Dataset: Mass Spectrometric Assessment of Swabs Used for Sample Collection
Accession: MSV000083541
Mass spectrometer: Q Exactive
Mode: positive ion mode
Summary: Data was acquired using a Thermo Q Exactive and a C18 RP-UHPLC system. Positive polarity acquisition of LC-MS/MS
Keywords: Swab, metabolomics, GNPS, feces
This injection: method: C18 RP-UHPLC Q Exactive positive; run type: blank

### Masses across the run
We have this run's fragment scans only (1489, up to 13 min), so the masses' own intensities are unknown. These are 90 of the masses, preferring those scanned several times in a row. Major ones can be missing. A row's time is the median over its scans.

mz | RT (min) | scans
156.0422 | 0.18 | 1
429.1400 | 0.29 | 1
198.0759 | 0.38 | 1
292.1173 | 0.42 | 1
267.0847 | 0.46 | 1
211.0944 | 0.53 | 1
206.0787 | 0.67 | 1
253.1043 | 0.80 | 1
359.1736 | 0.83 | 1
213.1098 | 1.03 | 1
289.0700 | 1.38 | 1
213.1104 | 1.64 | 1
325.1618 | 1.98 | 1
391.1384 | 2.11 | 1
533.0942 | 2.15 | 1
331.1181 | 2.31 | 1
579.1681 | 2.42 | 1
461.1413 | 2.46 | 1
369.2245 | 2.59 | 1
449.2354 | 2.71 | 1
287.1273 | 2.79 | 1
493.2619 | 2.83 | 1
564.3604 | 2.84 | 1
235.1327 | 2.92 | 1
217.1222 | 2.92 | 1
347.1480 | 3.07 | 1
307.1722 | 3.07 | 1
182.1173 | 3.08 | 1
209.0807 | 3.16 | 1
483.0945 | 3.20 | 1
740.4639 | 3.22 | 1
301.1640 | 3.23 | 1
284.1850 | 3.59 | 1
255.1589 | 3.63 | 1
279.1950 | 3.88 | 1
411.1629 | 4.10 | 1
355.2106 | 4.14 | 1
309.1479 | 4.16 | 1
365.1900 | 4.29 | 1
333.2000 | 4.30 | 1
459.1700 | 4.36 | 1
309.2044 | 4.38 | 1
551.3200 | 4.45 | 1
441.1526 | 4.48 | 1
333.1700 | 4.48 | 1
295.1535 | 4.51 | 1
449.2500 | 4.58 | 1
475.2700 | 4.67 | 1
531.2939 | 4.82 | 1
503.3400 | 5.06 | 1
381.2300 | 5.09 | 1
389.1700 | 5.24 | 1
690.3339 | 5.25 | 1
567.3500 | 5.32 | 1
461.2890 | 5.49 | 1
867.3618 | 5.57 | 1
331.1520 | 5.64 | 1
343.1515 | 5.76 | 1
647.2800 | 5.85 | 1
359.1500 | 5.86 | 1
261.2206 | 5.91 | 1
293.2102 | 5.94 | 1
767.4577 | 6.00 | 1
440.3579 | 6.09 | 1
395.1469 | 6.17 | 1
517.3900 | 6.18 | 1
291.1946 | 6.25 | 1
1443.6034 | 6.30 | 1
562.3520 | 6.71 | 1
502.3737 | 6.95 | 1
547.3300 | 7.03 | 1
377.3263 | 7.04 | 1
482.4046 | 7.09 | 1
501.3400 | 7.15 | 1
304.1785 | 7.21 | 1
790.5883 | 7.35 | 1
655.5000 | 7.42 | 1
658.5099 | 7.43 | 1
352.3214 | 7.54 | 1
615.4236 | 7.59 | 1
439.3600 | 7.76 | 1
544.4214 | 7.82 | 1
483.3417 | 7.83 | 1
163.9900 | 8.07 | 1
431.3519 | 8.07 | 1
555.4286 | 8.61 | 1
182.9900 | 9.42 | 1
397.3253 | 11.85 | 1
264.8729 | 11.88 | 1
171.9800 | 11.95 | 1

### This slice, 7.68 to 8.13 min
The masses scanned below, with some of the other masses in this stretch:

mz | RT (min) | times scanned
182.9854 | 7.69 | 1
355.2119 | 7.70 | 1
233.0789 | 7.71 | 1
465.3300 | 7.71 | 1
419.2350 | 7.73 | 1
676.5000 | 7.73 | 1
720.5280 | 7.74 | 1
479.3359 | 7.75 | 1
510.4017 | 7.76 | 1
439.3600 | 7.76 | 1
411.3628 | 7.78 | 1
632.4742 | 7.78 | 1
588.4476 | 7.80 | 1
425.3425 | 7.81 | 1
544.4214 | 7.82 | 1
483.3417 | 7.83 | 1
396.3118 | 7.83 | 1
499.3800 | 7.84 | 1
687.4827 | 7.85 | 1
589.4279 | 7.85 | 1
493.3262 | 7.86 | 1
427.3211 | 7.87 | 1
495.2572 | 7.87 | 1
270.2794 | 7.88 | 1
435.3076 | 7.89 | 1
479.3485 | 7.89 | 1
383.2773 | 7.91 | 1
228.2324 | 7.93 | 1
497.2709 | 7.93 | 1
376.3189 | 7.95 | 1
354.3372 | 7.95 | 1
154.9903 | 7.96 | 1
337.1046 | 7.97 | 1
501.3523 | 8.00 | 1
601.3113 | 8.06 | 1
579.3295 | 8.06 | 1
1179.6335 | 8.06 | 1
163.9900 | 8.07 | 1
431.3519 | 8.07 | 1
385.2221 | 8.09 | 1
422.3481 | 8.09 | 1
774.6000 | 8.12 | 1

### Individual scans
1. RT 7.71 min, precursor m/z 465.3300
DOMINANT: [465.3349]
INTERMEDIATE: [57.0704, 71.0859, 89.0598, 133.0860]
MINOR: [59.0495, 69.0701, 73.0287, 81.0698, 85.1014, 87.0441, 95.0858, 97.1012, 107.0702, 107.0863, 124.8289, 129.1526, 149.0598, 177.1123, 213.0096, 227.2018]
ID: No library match. No confident formula. Small ions: 107.0863 C8H11+, 107.0702 C4H11O3+, 97.1012 C7H13+, 95.0858 C7H11+, 89.0598 C4H9O2+, 85.1014 C6H13+, 81.0698 C6H9+, 71.0859 C5H11+, 59.0495 C3H7O+, 57.0704 C4H9+.

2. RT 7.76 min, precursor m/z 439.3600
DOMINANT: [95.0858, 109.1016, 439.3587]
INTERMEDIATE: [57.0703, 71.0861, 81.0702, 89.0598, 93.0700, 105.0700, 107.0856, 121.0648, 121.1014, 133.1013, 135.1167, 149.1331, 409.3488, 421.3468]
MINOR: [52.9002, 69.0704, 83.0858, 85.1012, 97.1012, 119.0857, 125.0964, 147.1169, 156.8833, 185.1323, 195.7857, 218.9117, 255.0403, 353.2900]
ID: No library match. Candidate ion formulas, none certain: C27H51O2S+, score 0.17. Precursor loses CH2O to 409.3488. Small ions: 149.1331 C11H17+, 147.1169 C11H15+, 135.1167 C10H15+, 133.1013 C10H13+, 125.0964 C8H13O+, 121.1014 C9H13+, 119.0857 C9H11+, 109.1016 C8H13+, 107.0856 C8H11+, 105.0700 C8H9+, 97.1012 C7H13+, 95.0858 C7H11+, 93.0700 C7H9+, 89.0598 C4H9O2+, 85.1012 C6H13+, 83.0858 C6H11+, 81.0702 C6H9+, 71.0861 C5H11+, 69.0704 C5H9+, 57.0703 C4H9+.

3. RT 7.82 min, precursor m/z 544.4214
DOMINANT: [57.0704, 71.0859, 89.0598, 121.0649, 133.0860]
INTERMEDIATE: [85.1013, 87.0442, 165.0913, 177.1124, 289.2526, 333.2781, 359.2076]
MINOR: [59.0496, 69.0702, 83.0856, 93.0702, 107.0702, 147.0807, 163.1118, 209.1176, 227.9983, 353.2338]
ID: Ion C30H58NO7+, likely [M+NH4]+ of C30H54O7; structure open. Class: Benzene and substituted derivatives.
Peak assignments: 57.0704 = C4H9+; 71.0859 = C5H11+; 85.1013 = C6H13+; 87.0442 = C4H7O2+; 93.0702 = C7H9+; 121.0649 = C8H9O+; 147.0807 = C10H11O+; 163.1118 = C11H15O+; 165.0913 = C10H13O2+; 209.1176 = C12H17O3+; 289.2526 = C20H33O+; 359.2076 = C18H31O7+ (loss of C12H27N)

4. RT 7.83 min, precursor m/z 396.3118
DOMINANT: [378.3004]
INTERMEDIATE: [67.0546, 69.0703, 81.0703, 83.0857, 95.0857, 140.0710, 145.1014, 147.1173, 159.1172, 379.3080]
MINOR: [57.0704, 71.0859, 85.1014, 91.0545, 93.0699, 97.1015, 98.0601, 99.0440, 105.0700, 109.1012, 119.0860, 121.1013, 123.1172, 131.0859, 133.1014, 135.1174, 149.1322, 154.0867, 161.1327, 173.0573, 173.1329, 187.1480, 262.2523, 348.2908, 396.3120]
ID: Ion formula C23H42NO4+; adduct and structure open.
Peak assignments: 57.0704 = C4H9+; 67.0546 = C5H7+; 69.0703 = C5H9+; 71.0859 = C5H11+; 81.0703 = C6H9+; 83.0857 = C6H11+; 95.0857 = C7H11+; 97.1015 = C7H13+; 98.0601 = C5H8NO+; 99.0440 = C5H7O2+; 105.0700 = C8H9+; 109.1012 = C8H13+; 121.1013 = C9H13+; 123.1172 = C9H15+; 133.1014 = C10H13+; 135.1174 = C10H15+; 140.0710 = C7H10NO2+; 145.1014 = C11H13+; 147.1173 = C11H15+; 159.1172 = C12H15+; 173.1329 = C13H17+; 348.2908 = C22H38NO2+ (loss of CH4O2); 378.3004 = C23H40NO3+ (loss of H2O); 379.3080 = C23H41NO3+•; 396.3120 = C23H42NO4+ precursor

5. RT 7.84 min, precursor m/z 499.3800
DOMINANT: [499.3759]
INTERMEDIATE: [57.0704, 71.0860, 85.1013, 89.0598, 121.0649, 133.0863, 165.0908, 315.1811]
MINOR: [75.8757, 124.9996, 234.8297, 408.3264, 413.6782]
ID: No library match. No confident formula. Small ions: 133.0863 C6H13O3+, 121.0649 C8H9O+, 89.0598 C4H9O2+, 85.1013 C6H13+, 71.0860 C5H11+, 57.0704 C4H9+.

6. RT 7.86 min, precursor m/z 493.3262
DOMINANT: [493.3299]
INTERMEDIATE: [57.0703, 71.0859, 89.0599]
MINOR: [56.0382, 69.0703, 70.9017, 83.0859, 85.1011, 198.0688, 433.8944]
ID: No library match. Candidate ion formulas, none certain: C27H45N2O6+, score 0.47. Small ions: 89.0599 C4H9O2+, 85.1011 C6H13+, 83.0859 C6H11+, 71.0859 C5H11+, 69.0703 C5H9+, 57.0703 C4H9+.

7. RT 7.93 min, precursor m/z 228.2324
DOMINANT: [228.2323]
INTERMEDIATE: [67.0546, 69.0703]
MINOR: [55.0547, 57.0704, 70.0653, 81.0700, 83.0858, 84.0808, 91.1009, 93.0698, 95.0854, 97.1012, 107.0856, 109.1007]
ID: Ion C14H30NO+, likely [M+H]+ of C14H29NO; structure open.
Peak assignments: 55.0547 = C4H7+ (loss of C10H23NO); 57.0704 = C4H9+ (loss of C10H21NO); 67.0546 = C5H7+; 69.0703 = C5H9+ (loss of C9H21NO); 70.0653 = C4H8N+ (loss of C10H22O); 81.0700 = C6H9+; 83.0858 = C6H11+ (loss of C8H19NO); 84.0808 = C5H10N+ (loss of C9H20O); 93.0698 = C7H9+; 95.0854 = C7H11+; 97.1012 = C7H13+ (loss of C7H17NO); 107.0856 = C8H11+; 109.1007 = C8H13+; 228.2323 = C14H30NO+ precursor

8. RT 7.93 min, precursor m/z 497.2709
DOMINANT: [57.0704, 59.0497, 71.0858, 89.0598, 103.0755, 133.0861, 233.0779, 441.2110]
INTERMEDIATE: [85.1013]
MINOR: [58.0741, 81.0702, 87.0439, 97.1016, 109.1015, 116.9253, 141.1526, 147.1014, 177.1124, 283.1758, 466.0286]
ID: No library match. Candidate ion formulas, none certain: C24H42NaO9+, score 0.16. Precursor loses C4H8 to 441.2110. Small ions: 133.0861 C6H13O3+, 109.1015 C8H13+, 103.0755 C5H11O2+, 97.1016 C7H13+, 89.0598 C4H9O2+, 87.0439 C4H7O2+, 85.1013 C6H13+, 81.0702 C6H9+, 71.0858 C5H11+, 59.0497 C3H7O+, 57.0704 C4H9+.

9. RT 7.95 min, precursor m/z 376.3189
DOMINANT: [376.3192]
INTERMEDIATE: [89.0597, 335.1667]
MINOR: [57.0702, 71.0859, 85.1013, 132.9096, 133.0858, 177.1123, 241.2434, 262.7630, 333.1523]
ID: Ion formula C22H43NNaO2+; adduct and structure open. Another ion of the same compound would help confirm this.
Peak assignments: 57.0702 = C4H9+; 71.0859 = C5H11+; 85.1013 = C6H13+; 376.3192 = C22H43NNaO2+ precursor

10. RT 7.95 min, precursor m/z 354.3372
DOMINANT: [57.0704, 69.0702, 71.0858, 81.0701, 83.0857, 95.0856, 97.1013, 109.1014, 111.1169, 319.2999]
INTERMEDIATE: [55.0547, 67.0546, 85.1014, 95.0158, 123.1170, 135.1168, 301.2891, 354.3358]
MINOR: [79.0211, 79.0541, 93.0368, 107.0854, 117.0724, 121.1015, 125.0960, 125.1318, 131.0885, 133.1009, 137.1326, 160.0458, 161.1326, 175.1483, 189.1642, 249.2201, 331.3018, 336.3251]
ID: Ion formula C22H44NO2+; adduct and structure open.
Peak assignments: 55.0547 = C4H7+; 57.0704 = C4H9+; 67.0546 = C5H7+; 69.0702 = C5H9+; 71.0858 = C5H11+; 79.0541 = C6H7+; 81.0701 = C6H9+; 83.0857 = C6H11+; 85.1014 = C6H13+; 95.0856 = C7H11+; 97.1013 = C7H13+; 107.0854 = C8H11+; 109.1014 = C8H13+; 111.1169 = C8H15+; 121.1015 = C9H13+; 123.1170 = C9H15+; 125.0960 = C8H13O+; 125.1318 = C9H17+; 133.1009 = C10H13+; 135.1168 = C10H15+; 137.1326 = C10H17+; 161.1326 = C12H17+; 175.1483 = C13H19+; 189.1642 = C14H21+; 301.2891 = C22H37+ (loss of 2 H2O + NH3); 319.2999 = C22H39O+ (loss of H2O + NH3); 336.3251 = C22H42NO+ (loss of H2O); 354.3358 = C22H44NO2+ precursor

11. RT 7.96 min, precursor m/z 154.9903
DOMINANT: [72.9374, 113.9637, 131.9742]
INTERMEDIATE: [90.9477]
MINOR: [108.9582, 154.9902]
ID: Likely inorganic or metal-containing ion.

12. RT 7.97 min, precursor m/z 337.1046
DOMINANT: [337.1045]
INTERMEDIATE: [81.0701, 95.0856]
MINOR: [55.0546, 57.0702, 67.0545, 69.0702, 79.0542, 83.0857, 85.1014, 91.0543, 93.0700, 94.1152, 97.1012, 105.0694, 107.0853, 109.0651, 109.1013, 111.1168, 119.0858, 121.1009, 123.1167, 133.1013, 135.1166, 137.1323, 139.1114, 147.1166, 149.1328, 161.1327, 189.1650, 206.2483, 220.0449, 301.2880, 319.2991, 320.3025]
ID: Ion C18H18NaO5+, likely [M+Na]+ of C18H18O5; structure open.
Peak assignments: 55.0546 = C4H7+; 57.0702 = C4H9+; 67.0545 = C5H7+; 69.0702 = C5H9+; 79.0542 = C6H7+; 81.0701 = C6H9+; 83.0857 = C6H11+; 85.1014 = C6H13+; 91.0543 = C7H7+; 93.0700 = C7H9+; 95.0856 = C7H11+; 97.1012 = C7H13+; 105.0694 = C8H9+; 107.0853 = C8H11+; 109.0651 = C7H9O+; 109.1013 = C8H13+; 119.0858 = C9H11+; 121.1009 = C9H13+; 133.1013 = C10H13+; 135.1166 = C10H15+; 147.1166 = C11H15+ (loss of C7H3NaO5); 337.1045 = C18H18NaO5+ precursor

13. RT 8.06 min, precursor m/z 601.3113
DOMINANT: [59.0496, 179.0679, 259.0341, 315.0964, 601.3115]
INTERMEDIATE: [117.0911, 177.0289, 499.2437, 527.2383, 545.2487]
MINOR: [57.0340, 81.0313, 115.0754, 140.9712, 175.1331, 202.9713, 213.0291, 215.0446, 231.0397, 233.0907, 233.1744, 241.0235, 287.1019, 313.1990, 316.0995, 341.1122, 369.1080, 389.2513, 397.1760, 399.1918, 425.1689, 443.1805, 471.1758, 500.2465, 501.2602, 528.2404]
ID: Ion C28H51NaO10P+, likely [M+Na]+ of C28H51O10P; structure open.
Peak assignments: 57.0340 = C3H5O+; 59.0496 = C3H7O+; 81.0313 = C3H6NaO+; 117.0911 = C6H13O2+; 175.1331 = C9H19O3+; 177.0289 = C4H11NaO4P+; 179.0679 = C8H12NaO3+; 213.0291 = C7H11NaO4P+; 215.0446 = C7H13NaO4P+; 241.0235 = C8H11NaO5P+; 259.0341 = C8H13NaO6P+; 287.1019 = C11H21NaO5P+; 315.0964 = C12H21NaO6P+; 369.1080 = C15H23NaO7P+; 397.1760 = C18H31NaO6P+; 425.1689 = C19H31NaO7P+ (loss of C9H20O3); 443.1805 = C19H33NaO8P+ (loss of C9H18O2); 471.1758 = C20H33NaO9P+ (loss of C8H18O); 527.2383 = C24H41NaO9P+ (loss of C4H10O); 545.2487 = C24H43NaO10P+ (loss of C4H8); 601.3115 = C28H51NaO10P+ precursor

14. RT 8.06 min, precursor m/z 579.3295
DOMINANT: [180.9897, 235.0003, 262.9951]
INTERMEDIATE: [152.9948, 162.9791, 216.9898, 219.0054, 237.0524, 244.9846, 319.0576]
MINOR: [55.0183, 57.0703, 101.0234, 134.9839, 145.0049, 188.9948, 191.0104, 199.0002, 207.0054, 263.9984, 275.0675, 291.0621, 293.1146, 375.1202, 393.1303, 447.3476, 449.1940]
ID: Comes out with scan 13, and the two masses fit one molecule, C28H51O10P, as [M+Na]+ there and [M+H]+ here. So this ion is probably C28H52O10P+.
Peak assignments: 55.0183 = C3H3O+; 57.0703 = C4H9+; 145.0049 = C5H6O3P+; 152.9948 = C3H6O5P+; 162.9791 = C4H4O5P+; 180.9897 = C4H6O6P+; 188.9948 = C6H6O5P+; 191.0104 = C6H8O5P+; 207.0054 = C6H8O6P+; 216.9898 = C7H6O6P+; 219.0054 = C7H8O6P+; 235.0003 = C7H8O7P+; 237.0524 = C8H14O6P+; 244.9846 = C8H6O7P+; 262.9951 = C8H8O8P+; 293.1146 = C12H22O6P+; 393.1303 = C16H26O9P+ (loss of C12H26O); 449.1940 = C20H34O9P+ (loss of C8H18O)
Structure candidates for C28H51O10P [M+H]+, most likely first: CCCCOC(=O)CC(C(=O)OCCCC)P(=O)(OCCCC)C(CC(=O)OCCCC)C(=O)OCCCC (in silico) 18%; not listed 82%

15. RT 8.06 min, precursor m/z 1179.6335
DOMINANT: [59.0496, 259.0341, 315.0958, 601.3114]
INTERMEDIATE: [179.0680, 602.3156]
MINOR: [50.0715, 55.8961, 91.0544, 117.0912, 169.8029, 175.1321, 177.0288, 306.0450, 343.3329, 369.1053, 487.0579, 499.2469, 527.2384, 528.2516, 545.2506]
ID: Elutes with scan 13, and together they fit one molecule, C28H51O10P, as [M+Na]+ there and [2M+Na]+ here. So this ion is probably C56H102NaO20P2+.
Peak assignments: 59.0496 = C3H7O+; 117.0912 = C6H13O2+; 177.0288 = C4H11NaO4P+; 179.0680 = C8H12NaO3+; 259.0341 = C8H13NaO6P+; 315.0958 = C12H21NaO6P+

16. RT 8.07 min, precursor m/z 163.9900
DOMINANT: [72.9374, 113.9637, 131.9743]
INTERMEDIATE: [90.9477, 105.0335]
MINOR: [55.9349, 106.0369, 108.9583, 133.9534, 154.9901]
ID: Likely inorganic or metal-containing ion.

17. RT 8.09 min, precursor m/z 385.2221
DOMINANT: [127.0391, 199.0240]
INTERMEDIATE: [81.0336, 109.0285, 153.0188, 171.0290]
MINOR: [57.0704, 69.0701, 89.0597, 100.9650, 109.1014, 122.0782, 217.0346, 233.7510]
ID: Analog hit: Dodecyl gallate | CCCCCCCCCCCCOC(=O)c1cc(O)c(O)c(O)c1 | [M+H]+ | delta +46.0055 | +CH2O2. Likely C20H32O7, observed as [M+H]+. Treat the relationship as a lead only.
Peak assignments: 57.0704 = C4H9+; 81.0336 = C5H5O+; 89.0597 = C4H9O2+; 109.0285 = C6H5O2+; 109.1014 = C8H13+; 127.0391 = C6H7O3+; 153.0188 = C7H5O4+; 171.0290 = C7H7O5+; 199.0240 = C8H7O6+ (loss of C12H26O); 217.0346 = C8H9O7+ (loss of C12H24)

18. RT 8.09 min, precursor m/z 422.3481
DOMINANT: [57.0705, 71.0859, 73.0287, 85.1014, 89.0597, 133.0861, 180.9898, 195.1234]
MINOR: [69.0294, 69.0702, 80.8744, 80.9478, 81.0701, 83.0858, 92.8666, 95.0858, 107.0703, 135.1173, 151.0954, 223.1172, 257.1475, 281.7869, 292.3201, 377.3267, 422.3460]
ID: Ion C22H48NO6+, likely [M+NH4]+ of C22H44O6; structure open.
Peak assignments: 57.0705 = C4H9+; 69.0702 = C5H9+; 71.0859 = C5H11+; 73.0287 = C3H5O2+; 81.0701 = C6H9+; 83.0858 = C6H11+; 85.1014 = C6H13+; 95.0858 = C7H11+; 107.0703 = C4H11O3+; 135.1173 = C10H15+; 195.1234 = C8H19O5+; 223.1172 = C9H19O6+ (loss of C13H29N); 377.3267 = C21H45O5+ (loss of CH3NO); 422.3460 = C22H48NO6+ precursor
Structure candidates for C22H44O6 [M+NH4]+, most likely first: CCCCCCCCCCCCCOCCOCCOCCOCCOC=O (in silico) 20%; not listed 80%

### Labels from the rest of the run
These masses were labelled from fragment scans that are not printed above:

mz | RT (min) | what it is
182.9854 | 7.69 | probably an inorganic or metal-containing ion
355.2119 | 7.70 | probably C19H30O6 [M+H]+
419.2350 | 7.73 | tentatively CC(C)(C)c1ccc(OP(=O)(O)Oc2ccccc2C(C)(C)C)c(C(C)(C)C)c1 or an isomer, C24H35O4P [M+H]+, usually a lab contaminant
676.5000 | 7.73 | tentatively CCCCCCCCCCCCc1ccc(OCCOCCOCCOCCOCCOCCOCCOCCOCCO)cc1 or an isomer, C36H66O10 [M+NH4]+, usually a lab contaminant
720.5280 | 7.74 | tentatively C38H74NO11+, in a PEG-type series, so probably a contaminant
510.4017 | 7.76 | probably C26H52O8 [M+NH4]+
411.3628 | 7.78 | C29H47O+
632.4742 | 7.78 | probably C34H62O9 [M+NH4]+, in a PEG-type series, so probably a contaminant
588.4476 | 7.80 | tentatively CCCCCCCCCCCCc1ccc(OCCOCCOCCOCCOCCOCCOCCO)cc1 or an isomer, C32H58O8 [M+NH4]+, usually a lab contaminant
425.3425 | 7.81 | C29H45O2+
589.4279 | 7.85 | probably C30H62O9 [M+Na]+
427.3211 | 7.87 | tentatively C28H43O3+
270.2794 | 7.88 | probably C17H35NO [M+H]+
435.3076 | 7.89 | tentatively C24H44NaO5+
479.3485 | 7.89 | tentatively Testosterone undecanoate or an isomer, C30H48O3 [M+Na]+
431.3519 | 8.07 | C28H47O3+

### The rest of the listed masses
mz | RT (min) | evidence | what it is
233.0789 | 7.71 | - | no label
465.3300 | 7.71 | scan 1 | no label
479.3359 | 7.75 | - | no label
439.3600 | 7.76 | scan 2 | no label
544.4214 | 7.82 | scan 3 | probably C30H54O7 [M+NH4]+, in a PEG-type series, so probably a contaminant
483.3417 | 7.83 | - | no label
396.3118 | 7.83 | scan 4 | C23H42NO4+
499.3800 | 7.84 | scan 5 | no label
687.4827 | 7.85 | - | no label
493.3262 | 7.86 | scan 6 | no label
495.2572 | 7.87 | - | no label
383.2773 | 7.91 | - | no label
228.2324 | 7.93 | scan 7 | probably C14H29NO [M+H]+
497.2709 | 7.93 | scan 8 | no label
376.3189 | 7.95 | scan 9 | probably C22H43NNaO2+
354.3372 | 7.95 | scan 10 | C22H44NO2+
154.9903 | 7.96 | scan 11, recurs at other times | probably an inorganic or metal-containing ion (perhaps background, or a peak's tail)
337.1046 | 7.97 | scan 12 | probably C18H18O5 [M+Na]+
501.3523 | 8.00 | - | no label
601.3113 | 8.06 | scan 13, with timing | probably [M+Na]+ of the molecule that gives 579.3295 (C28H51O10P)
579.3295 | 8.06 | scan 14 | probably C28H51O10P [M+H]+
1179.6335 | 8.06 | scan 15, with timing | probably [2M+Na]+ of the molecule that gives 579.3295 (C28H51O10P)
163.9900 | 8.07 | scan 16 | probably an inorganic or metal-containing ion
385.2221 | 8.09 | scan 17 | probably C20H32O7 [M+H]+
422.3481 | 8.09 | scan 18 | probably C22H44O6 [M+NH4]+
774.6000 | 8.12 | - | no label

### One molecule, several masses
- At 8.06 min, 3 masses probably come from one molecule, C28H51O10P: 579.3295 [M+H]+, 601.3113 [M+Na]+ and 1179.6335 [2M+Na]+.